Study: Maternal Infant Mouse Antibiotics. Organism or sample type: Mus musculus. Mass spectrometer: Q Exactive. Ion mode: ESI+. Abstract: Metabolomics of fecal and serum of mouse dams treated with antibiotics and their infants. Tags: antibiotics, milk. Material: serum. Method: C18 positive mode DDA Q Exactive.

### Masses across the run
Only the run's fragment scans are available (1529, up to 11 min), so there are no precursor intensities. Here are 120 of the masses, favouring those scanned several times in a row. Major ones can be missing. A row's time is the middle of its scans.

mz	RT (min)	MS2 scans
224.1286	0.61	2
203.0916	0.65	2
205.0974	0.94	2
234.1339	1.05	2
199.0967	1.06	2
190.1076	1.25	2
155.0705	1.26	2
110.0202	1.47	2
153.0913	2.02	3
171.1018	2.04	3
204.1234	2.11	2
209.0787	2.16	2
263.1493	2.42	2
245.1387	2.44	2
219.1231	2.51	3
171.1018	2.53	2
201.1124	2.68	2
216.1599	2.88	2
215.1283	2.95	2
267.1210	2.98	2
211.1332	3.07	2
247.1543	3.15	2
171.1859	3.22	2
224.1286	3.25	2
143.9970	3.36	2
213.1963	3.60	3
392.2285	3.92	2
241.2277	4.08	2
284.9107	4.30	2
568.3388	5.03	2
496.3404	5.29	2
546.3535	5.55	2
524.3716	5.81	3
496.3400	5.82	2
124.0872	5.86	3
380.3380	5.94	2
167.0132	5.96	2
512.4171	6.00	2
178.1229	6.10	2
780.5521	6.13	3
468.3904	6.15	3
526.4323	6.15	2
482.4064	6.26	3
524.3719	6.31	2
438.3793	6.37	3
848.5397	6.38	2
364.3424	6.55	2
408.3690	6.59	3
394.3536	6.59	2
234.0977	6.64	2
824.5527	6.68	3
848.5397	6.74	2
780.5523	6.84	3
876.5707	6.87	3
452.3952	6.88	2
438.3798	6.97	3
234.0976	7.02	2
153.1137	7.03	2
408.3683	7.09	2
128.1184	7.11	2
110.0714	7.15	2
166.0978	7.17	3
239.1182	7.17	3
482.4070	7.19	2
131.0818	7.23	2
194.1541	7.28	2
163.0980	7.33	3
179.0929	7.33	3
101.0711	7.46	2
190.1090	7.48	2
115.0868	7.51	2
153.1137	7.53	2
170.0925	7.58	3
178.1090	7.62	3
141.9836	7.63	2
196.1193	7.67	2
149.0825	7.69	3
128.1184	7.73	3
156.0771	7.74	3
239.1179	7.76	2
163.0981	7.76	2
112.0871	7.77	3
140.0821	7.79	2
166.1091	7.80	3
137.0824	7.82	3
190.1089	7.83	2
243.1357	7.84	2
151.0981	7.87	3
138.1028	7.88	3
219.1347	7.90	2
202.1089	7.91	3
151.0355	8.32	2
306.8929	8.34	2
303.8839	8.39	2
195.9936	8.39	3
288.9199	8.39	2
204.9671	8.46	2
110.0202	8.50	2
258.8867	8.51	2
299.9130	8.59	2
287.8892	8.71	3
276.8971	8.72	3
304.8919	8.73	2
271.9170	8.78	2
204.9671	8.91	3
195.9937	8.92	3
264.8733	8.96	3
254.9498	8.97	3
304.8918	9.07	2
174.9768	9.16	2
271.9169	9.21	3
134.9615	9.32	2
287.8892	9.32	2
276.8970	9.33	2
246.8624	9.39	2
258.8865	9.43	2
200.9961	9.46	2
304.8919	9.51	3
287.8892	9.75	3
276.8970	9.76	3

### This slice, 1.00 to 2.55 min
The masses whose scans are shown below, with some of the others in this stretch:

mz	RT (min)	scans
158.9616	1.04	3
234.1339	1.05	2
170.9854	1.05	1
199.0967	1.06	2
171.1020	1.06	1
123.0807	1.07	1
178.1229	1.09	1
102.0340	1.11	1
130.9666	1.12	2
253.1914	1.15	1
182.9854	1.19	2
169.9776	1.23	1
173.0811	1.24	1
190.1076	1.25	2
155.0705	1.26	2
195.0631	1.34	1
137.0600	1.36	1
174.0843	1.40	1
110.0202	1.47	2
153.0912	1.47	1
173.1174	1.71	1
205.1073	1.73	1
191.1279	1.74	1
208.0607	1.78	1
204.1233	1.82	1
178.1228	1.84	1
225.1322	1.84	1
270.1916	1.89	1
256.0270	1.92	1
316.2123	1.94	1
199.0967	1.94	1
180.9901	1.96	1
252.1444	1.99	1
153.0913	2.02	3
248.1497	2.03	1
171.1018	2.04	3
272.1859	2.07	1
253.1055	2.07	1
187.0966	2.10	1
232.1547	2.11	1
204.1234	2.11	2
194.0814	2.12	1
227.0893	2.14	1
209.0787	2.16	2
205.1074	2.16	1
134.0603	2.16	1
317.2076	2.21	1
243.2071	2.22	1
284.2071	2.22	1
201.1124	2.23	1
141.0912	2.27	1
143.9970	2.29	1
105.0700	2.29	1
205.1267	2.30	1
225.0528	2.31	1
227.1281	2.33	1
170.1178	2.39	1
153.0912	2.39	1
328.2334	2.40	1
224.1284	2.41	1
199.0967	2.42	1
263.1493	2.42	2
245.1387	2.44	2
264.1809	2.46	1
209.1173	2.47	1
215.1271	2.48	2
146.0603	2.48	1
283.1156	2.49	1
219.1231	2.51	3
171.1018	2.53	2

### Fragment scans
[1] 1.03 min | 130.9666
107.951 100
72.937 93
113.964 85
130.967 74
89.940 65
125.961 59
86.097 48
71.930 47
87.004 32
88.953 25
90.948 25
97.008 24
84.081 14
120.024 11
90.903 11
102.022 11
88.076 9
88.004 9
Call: Reads as iron adduct ion (FeC2H5NO2+).

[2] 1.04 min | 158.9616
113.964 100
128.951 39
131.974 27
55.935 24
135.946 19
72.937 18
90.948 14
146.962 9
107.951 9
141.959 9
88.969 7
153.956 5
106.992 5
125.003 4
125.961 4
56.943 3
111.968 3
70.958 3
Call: Reads as salt cluster ion.

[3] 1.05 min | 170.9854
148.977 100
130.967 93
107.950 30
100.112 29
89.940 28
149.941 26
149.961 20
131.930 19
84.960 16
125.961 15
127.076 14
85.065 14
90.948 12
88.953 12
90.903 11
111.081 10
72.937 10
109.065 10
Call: Reads as inorganic or metal-containing ion.

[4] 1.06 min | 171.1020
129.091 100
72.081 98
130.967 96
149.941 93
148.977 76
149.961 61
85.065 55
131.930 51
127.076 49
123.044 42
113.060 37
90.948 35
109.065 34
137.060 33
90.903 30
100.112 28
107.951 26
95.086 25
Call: Tentative composition C9H15O3+. Some main peaks are unassigned, so the spectrum may be mixed.

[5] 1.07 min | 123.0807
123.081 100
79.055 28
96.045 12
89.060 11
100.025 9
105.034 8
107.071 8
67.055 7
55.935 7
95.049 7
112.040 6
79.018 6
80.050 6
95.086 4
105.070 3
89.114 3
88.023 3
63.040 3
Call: C8H11O+; most likely C8H10O as [M+H]+. No structure assigned.

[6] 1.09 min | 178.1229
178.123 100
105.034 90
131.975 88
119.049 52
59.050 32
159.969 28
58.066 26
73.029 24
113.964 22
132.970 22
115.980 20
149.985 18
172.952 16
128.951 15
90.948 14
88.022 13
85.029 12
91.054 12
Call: Tentative composition C11H16NO+.

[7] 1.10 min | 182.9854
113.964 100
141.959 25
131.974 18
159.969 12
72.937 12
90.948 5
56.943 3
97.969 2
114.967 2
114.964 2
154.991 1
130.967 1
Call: Reads as inorganic or metal-containing ion.

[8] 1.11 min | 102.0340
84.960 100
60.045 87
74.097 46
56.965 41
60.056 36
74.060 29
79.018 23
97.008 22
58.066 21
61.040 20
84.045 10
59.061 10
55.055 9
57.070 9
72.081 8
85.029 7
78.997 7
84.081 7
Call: Unknown.

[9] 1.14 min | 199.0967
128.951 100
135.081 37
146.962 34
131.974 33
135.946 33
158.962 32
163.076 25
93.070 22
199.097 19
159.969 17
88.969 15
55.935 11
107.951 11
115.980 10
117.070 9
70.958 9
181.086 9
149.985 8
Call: C10H15O4+; most likely C10H14O4 as [M+H]+. No structure assigned. Some main peaks are unassigned, so the spectrum may be mixed.

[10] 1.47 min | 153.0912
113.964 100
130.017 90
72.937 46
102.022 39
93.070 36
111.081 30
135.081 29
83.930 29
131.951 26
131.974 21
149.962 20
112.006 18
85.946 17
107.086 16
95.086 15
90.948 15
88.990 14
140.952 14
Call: C9H13O2+; most likely C9H12O2 as [M+H]+. No structure assigned. Some main peaks are unassigned, so the spectrum may be mixed.

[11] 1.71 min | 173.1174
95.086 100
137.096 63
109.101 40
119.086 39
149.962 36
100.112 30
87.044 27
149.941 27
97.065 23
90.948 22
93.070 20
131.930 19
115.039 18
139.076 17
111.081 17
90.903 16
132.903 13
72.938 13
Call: C9H17O3+; most likely C9H16O3 as [M+H]+. No structure assigned.
Annotated peaks: m/z 139.076 C8H11O2+; m/z 137.096 C9H13O+ (loss of 2 H2O); m/z 119.086 C9H11+ (loss of 3 H2O); m/z 115.039 C5H7O3+ (loss of C4H10); m/z 111.081 C7H11O+ (loss of C2H6O2); m/z 109.101 C8H13+ (loss of CH2O2 + H2O); m/z 97.065 C6H9O+ (loss of C3H8O2); m/z 95.086 C7H11+ (loss of C2H6O3); m/z 93.070 C7H9+; m/z 87.044 C4H7O2+ (loss of C5H10O)

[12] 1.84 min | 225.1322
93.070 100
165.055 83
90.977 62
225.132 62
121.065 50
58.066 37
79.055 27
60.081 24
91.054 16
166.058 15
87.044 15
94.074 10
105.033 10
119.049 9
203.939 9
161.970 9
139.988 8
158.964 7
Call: Small ions: 121.065 C8H9O+, 93.070 C7H9+, 91.054 C7H7+, 79.055 C6H7+, 60.081 C3H10N+, 58.066 C3H8N+. Often a marker: 91.054 (benzyl or tropylium); isomers are possible.

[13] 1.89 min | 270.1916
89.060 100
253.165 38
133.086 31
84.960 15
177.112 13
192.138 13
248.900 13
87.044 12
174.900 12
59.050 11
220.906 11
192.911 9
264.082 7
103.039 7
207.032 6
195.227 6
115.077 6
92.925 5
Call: [M+NH4]+ of C11H24O6; best candidate, uncertain: 2,5,8,11,14-Pentaoxahexadecan-16-ol, COCCOCCOCCOCCOCCO.
Annotated peaks: m/z 253.165 C11H25O6+ (loss of NH3); m/z 177.112 C8H17O4+; m/z 133.086 C6H13O3+; m/z 103.039 C4H7O3+; m/z 89.060 C4H9O2+; m/z 87.044 C4H7O2+; m/z 59.050 C3H7O+
Candidates for C11H24O6 [M+NH4]+, with the chance of each: 2,5,8,11,14-Pentaoxahexadecan-16-ol, COCCOCCOCCOCCOCCO: 55%; OCCCOCCOCCOCCOCCO (in silico): 3%; none of these: 42%

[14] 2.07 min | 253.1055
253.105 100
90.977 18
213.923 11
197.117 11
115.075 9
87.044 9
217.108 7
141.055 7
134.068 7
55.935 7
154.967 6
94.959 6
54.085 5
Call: Tentative composition C11H18NaO5+. This ion alone may not settle the call.

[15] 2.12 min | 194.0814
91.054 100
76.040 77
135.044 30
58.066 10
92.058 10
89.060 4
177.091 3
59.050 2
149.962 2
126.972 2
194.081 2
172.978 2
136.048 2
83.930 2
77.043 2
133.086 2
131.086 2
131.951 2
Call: C10H11NO3, seen as [M+H]+; assigned to Phenylacetylglycine, O=C(O)CNC(=O)Cc1ccccc1. Class: Carboxylic acids and derivatives.
Annotated peaks: m/z 194.081 C10H12NO3+ (precursor); m/z 135.044 C8H7O2+ (loss of C2H5NO); m/z 91.054 C7H7+ benzyl/tropylium; m/z 89.060 C4H9O2+ (loss of C6H3NO); m/z 76.040 C2H6NO2+ (loss of C8H6O); m/z 58.066 C3H8N+ (loss of C7H4O3)
Candidates for C10H11NO3 [M+H]+, with the chance of each: Phenylacetylglycine, O=C(O)CNC(=O)Cc1ccccc1: 92%; none of these: 8%

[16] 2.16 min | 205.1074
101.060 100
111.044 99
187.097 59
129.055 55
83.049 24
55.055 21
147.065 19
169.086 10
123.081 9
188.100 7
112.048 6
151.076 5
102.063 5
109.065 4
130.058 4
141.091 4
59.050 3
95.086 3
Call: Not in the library, but it fragments like adipic acid (O=C(O)CCCCC(=O)O) offset by +58.0419 = +C3H6O. Likely C9H16O5, observed as [M+H]+. The formula is firmer than the structure.
Annotated peaks: m/z 187.097 C9H15O4+ (loss of H2O); m/z 169.086 C9H13O3+ (loss of 2 H2O); m/z 147.065 C6H11O4+ (loss of C3H6O); m/z 141.091 C8H13O2+ (loss of CH2O2 + H2O); m/z 129.055 C6H9O3+ (loss of C3H8O2); m/z 111.044 C6H7O2+; m/z 101.060 C5H9O2+ (loss of C4H8O3); m/z 83.049 C5H7O+ (loss of C4H10O4); m/z 59.050 C3H7O+ (loss of C6H10O4); m/z 55.055 C4H7+ (loss of C5H10O5)

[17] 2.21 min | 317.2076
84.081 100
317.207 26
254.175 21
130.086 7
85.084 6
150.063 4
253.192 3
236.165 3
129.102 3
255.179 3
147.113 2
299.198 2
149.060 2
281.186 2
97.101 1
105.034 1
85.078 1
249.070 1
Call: C15H29N2O5+; most likely C15H28N2O5 as [M+H]+. No structure assigned. Class: Carboxylic acids and derivatives.
Annotated peaks: m/z 317.207 C15H29N2O5+ (precursor); m/z 254.175 C14H24NO3+ (loss of CH5NO2); m/z 130.086 C6H12NO2+ (loss of C9H17NO3); m/z 84.081 C5H10N+
Candidates for C15H28N2O5 [M+H]+, with the chance of each: 9-[[(5S)-5-amino-5-carboxypentyl]amino]-9-oxononanoic acid, NC(CCCCNC(=O)CCCCCCCC(=O)O)C(=O)O: 34%; 9-[[(1S)-5-amino-1-carboxypentyl]amino]-9-oxononanoic acid, NCCCCC(NC(=O)CCCCCCCC(=O)O)C(=O)O (in silico): 13%; none of these: 53%

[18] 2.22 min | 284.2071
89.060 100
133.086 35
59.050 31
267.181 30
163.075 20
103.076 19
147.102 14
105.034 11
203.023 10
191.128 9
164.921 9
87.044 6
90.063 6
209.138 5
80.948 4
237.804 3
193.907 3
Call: C12H30NO6+; most likely C12H26O6 as [M+NH4]+. No structure assigned. Class: Organooxygen compounds.
Annotated peaks: m/z 267.181 C12H27O6+ (loss of NH3); m/z 209.138 C9H21O5+ (loss of C3H9NO); m/z 191.128 C9H19O4+; m/z 147.102 C7H15O3+; m/z 133.086 C6H13O3+; m/z 105.034 C7H5O+; m/z 103.076 C5H11O2+; m/z 89.060 C4H9O2+; m/z 87.044 C4H7O2+; m/z 59.050 C3H7O+
Candidates for C12H26O6 [M+NH4]+, with the chance of each: CC(CO)OCC(C)OCCOCCOCCO (in silico): 5%; CC(O)COC(C)COCCOCCOCCO (in silico): 5%; COCCOCCOCCOCCOC(C)CO: 3%; none of these: 87%

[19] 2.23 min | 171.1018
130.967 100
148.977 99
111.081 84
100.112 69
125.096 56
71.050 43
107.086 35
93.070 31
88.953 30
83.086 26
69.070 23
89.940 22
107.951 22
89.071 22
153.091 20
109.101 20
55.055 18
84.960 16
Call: C9H15O3+; most likely C9H14O3 as [M+H]+. No structure assigned.

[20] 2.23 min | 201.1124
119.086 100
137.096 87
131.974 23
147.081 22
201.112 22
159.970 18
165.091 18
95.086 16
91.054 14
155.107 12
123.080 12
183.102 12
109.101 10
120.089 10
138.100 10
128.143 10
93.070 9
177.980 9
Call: Composition C10H17O4+; not identified further.
Annotated peaks: m/z 201.112 C10H17O4+ (precursor); m/z 183.102 C10H15O3+ (loss of H2O); m/z 165.091 C10H13O2+ (loss of 2 H2O); m/z 155.107 C9H15O2+ (loss of CH2O2); m/z 147.081 C10H11O+ (loss of 3 H2O); m/z 137.096 C9H13O+ (loss of CH2O2 + H2O); m/z 123.080 C8H11O+ (loss of C2H6O3); m/z 119.086 C9H11+; m/z 109.101 C8H13+ (loss of C2H4O4); m/z 95.086 C7H11+ (loss of C3H6O4); m/z 93.070 C7H9+ (loss of C3H8O4); m/z 91.054 C7H7+

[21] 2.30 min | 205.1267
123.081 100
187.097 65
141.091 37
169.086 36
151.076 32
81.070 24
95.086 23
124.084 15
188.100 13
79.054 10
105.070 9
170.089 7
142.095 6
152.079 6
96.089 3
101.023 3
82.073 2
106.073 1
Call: C9H18NO4+; most likely C9H14O4 as [M+NH4]+. No structure assigned. The selected precursor is its M+1 isotope peak.

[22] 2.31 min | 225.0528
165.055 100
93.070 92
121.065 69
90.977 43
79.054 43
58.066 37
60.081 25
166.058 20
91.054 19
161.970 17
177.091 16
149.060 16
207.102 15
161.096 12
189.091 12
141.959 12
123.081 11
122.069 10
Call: Tentative composition C9H14KO4+. This ion alone may not settle the call.

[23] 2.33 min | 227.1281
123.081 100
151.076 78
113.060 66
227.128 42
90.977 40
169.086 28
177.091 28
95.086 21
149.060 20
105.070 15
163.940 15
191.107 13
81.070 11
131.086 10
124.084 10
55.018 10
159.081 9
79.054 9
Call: Composition C12H19O4+; not identified further.
Annotated peaks: m/z 227.128 C12H19O4+ (precursor); m/z 191.107 C12H15O2+ (loss of 2 H2O); m/z 177.091 C11H13O2+; m/z 169.086 C9H13O3+ (loss of C3H6O); m/z 159.081 C11H11O+; m/z 151.076 C9H11O2+ (loss of C3H8O2); m/z 149.060 C9H9O2+; m/z 131.086 C10H11+; m/z 123.081 C8H11O+ (loss of C4H8O3); m/z 113.060 C6H9O2+ (loss of C6H10O2); m/z 105.070 C8H9+ (loss of C4H10O4); m/z 95.086 C7H11+ (loss of C5H8O4); m/z 81.070 C6H9+ (loss of C6H10O4); m/z 79.054 C6H7+ (loss of C6H12O4); m/z 55.018 C3H3O+ (loss of C9H16O3)

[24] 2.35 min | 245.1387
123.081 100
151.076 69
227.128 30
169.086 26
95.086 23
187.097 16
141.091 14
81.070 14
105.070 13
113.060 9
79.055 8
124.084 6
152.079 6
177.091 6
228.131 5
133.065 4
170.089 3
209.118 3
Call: C12H21O5+; most likely C12H20O5 as [M+H]+. No structure assigned.
Annotated peaks: m/z 227.128 C12H19O4+ (loss of H2O); m/z 187.097 C9H15O4+ (loss of C3H6O); m/z 177.091 C11H13O2+; m/z 169.086 C9H13O3+ (loss of C3H8O2); m/z 151.076 C9H11O2+; m/z 141.091 C8H13O2+ (loss of C4H8O3); m/z 133.065 C9H9O+; m/z 123.081 C8H11O+ (loss of C4H10O4); m/z 113.060 C6H9O2+ (loss of C6H12O3); m/z 105.070 C8H9+; m/z 95.086 C7H11+ (loss of C5H10O5); m/z 81.070 C6H9+ (loss of C6H12O5); m/z 79.055 C6H7+ (loss of C6H14O5)

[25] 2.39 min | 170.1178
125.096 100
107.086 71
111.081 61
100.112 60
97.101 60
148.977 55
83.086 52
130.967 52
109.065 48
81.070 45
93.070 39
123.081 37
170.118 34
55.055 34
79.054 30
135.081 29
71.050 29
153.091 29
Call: Composition C9H16NO2+; not identified further.
Annotated peaks: m/z 170.118 C9H16NO2+ (precursor); m/z 153.091 C9H13O2+ (loss of NH3); m/z 135.081 C9H11O+ (loss of H2O + NH3); m/z 125.096 C8H13O+ (loss of CH3NO); m/z 123.081 C8H11O+ (loss of CH5NO); m/z 111.081 C7H11O+ (loss of C2H5NO); m/z 109.065 C7H9O+ (loss of C2H7NO); m/z 107.086 C8H11+ (loss of CH5NO2); m/z 100.112 C6H14N+ (loss of C3H2O2); m/z 97.101 C7H13+ (loss of C2H3NO2); m/z 93.070 C7H9+ (loss of C2H7NO2); m/z 83.086 C6H11+ (loss of C3H5NO2); m/z 81.070 C6H9+ (loss of C3H7NO2); m/z 79.054 C6H7+ (loss of C3H9NO2); m/z 71.050 C4H7O+ (loss of C5H9NO); m/z 55.055 C4H7+ (loss of C5H9NO2)

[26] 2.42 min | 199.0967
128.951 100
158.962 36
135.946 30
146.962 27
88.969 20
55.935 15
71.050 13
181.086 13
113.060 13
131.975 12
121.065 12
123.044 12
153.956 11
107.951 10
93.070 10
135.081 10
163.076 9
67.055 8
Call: Composition C10H15O4+; not identified further. A better scan would help confirm this. Some main peaks are unassigned, so the spectrum may be mixed.

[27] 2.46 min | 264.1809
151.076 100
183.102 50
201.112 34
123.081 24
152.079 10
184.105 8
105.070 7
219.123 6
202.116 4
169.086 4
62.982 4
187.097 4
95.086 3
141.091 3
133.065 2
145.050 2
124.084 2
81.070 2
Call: C12H26NO5+; most likely C12H22O5 as [M+NH4]+. No structure assigned.
Annotated peaks: m/z 219.123 C10H19O5+ (loss of C2H7N); m/z 201.112 C10H17O4+; m/z 187.097 C9H15O4+; m/z 183.102 C10H15O3+; m/z 169.086 C9H13O3+; m/z 151.076 C9H11O2+; m/z 123.081 C8H11O+; m/z 105.070 C8H9+

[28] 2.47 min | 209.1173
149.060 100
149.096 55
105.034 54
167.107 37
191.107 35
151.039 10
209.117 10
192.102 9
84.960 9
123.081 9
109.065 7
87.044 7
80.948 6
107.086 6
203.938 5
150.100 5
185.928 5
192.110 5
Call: Composition C12H17O3+; not identified further.
Annotated peaks: m/z 209.117 C12H17O3+ (precursor); m/z 191.107 C12H15O2+ (loss of H2O); m/z 167.107 C10H15O2+ (loss of C2H2O); m/z 151.039 C8H7O3+ (loss of C4H10); m/z 149.096 C10H13O+ (loss of C2H4O2); m/z 149.060 C9H9O2+ (loss of C3H8O); m/z 123.081 C8H11O+ (loss of C4H6O2); m/z 109.065 C7H9O+ (loss of C5H8O2); m/z 107.086 C8H11+ (loss of C4H6O3); m/z 105.034 C7H5O+ (loss of C5H12O2); m/z 87.044 C4H7O2+ (loss of C8H10O)

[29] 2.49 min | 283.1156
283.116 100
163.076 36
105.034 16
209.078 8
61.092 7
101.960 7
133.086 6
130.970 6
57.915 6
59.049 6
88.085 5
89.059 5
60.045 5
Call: Tentative composition C12H20NaO6+.
Annotated peaks: m/z 283.116 C12H20NaO6+ (precursor); m/z 209.078 C9H14NaO4+ (loss of C3H6O2); m/z 163.076 C10H11O2+; m/z 133.086 C6H13O3+ (loss of C6H7NaO3); m/z 105.034 C7H5O+; m/z 89.059 C4H9O2+ (loss of C8H11NaO4); m/z 59.049 C3H7O+
Candidates for C12H20O6 [M+Na]+, with the chance of each: 1,2,3-tripropanoylglycerol, CCC(=O)OCC(COC(=O)CC)OC(=O)CC: 19%; none of these: 81%

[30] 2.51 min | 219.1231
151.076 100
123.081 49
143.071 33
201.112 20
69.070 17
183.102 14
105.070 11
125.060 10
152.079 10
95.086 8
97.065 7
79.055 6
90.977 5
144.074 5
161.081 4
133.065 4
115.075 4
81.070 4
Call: C10H19O5+; most likely C10H18O5 as [M+H]+. No structure assigned. Class: Hydroxy acids and derivatives.
Annotated peaks: m/z 201.112 C10H17O4+ (loss of H2O); m/z 183.102 C10H15O3+ (loss of 2 H2O); m/z 161.081 C7H13O4+ (loss of C3H6O); m/z 151.076 C9H11O2+; m/z 143.071 C7H11O3+ (loss of C3H8O2); m/z 125.060 C7H9O2+; m/z 123.081 C8H11O+; m/z 105.070 C8H9+; m/z 97.065 C6H9O+ (loss of C4H10O4); m/z 95.086 C7H11+ (loss of C3H8O5); m/z 79.055 C6H7+; m/z 69.070 C5H9+ (loss of C5H10O5)

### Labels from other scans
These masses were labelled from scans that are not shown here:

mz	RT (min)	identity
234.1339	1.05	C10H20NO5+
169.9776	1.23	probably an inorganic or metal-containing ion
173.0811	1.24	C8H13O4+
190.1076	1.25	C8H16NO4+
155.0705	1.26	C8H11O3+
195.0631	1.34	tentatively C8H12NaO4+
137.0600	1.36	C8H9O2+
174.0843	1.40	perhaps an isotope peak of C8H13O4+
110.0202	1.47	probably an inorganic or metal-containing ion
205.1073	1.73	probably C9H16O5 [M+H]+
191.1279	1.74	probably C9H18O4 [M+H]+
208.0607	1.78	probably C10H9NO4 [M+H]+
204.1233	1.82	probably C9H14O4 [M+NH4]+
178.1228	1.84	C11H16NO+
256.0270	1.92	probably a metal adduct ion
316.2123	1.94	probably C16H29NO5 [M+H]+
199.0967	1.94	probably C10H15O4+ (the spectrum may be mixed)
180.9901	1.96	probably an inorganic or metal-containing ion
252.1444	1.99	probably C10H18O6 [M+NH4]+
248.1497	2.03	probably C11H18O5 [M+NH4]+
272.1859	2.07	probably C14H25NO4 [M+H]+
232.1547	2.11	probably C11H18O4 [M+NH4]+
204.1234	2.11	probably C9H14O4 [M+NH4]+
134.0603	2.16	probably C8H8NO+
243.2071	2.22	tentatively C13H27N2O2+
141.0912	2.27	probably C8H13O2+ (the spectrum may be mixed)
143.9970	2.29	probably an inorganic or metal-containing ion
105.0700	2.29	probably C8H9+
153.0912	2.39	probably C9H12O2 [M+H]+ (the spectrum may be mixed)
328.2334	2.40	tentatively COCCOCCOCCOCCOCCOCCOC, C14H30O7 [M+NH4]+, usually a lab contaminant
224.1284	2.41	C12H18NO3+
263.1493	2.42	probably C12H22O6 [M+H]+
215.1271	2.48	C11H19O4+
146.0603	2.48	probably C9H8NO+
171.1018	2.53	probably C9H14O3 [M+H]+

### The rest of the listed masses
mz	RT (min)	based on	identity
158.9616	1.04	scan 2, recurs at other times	probably a salt cluster ion (perhaps background, or a peak's tail)
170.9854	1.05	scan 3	probably an inorganic or metal-containing ion
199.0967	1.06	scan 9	probably C10H14O4 [M+H]+ (the spectrum may be mixed)
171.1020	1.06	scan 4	tentatively C9H15O3+ (the spectrum may be mixed)
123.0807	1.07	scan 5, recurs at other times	probably C8H10O [M+H]+ (perhaps background, or a peak's tail)
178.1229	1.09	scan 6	tentatively C11H16NO+
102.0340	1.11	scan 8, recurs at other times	unlabelled (perhaps background, or a peak's tail)
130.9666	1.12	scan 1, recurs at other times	probably an iron adduct ion (perhaps background, or a peak's tail)
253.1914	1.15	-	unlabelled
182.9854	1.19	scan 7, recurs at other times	probably an inorganic or metal-containing ion (perhaps background, or a peak's tail)
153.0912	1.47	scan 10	probably C9H12O2 [M+H]+ (the spectrum may be mixed)
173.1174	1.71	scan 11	probably C9H16O3 [M+H]+
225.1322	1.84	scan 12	unlabelled
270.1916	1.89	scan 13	tentatively 2,5,8,11,14-Pentaoxahexadecan-16-ol, C11H24O6 [M+NH4]+, usually a lab contaminant
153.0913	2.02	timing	probably [M+H-H2O]+ of the molecule that gives 171.1018 (C9H14O3)
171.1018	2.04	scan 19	probably C9H14O3 [M+H]+
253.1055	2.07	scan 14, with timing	probably [M+Na]+ of the molecule that gives 248.1497 (C11H18O5)
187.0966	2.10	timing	probably [M+H-H2O]+ of the molecule that gives 205.1074 (C9H16O5)
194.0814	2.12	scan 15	Phenylacetylglycine, C10H11NO3 [M+H]+
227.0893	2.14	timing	probably [M+Na]+ of the molecule that gives 205.1074 (C9H16O5)
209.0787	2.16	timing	probably [M+Na]+ of the molecule that gives 204.1234 (C9H14O4)
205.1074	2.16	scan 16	probably C9H16O5 [M+H]+
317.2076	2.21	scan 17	probably C15H28N2O5 [M+H]+
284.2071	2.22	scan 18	probably C12H26O6 [M+NH4]+
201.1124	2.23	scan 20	C10H17O4+
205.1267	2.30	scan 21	perhaps an isotope peak of C9H18NO4+
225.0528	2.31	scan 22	tentatively C9H14KO4+
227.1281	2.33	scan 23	C12H19O4+
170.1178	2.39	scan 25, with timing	probably [M+NH4]+ of the molecule that gives 153.0912 (C9H12O2)
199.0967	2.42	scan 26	probably C10H15O4+ (the spectrum may be mixed)
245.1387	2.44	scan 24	probably C12H20O5 [M+H]+
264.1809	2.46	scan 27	probably C12H22O5 [M+NH4]+
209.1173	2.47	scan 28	C12H17O3+
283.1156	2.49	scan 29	tentatively C12H20NaO6+
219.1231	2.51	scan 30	probably C10H18O5 [M+H]+

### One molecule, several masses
- At 2.03 min, 2 masses probably come from one molecule, C11H18O5: 248.1497 [M+NH4]+ and 253.1055 [M+Na]+.
- At 2.04 min, 2 masses probably come from one molecule, C9H14O3: 171.1018 [M+H]+ and 153.0913 [M+H-H2O]+.
- At 2.11 min, 2 masses probably come from one molecule, C9H14O4: 204.1234 [M+NH4]+ and 209.0787 [M+Na]+.
- At 2.16 min, 3 masses probably come from one molecule, C9H16O5: 205.1074 [M+H]+, 227.0893 [M+Na]+ and 187.0966 [M+H-H2O]+.
- At 2.39 min, 2 masses probably come from one molecule, C9H12O2: 153.0912 [M+H]+ and 170.1178 [M+NH4]+.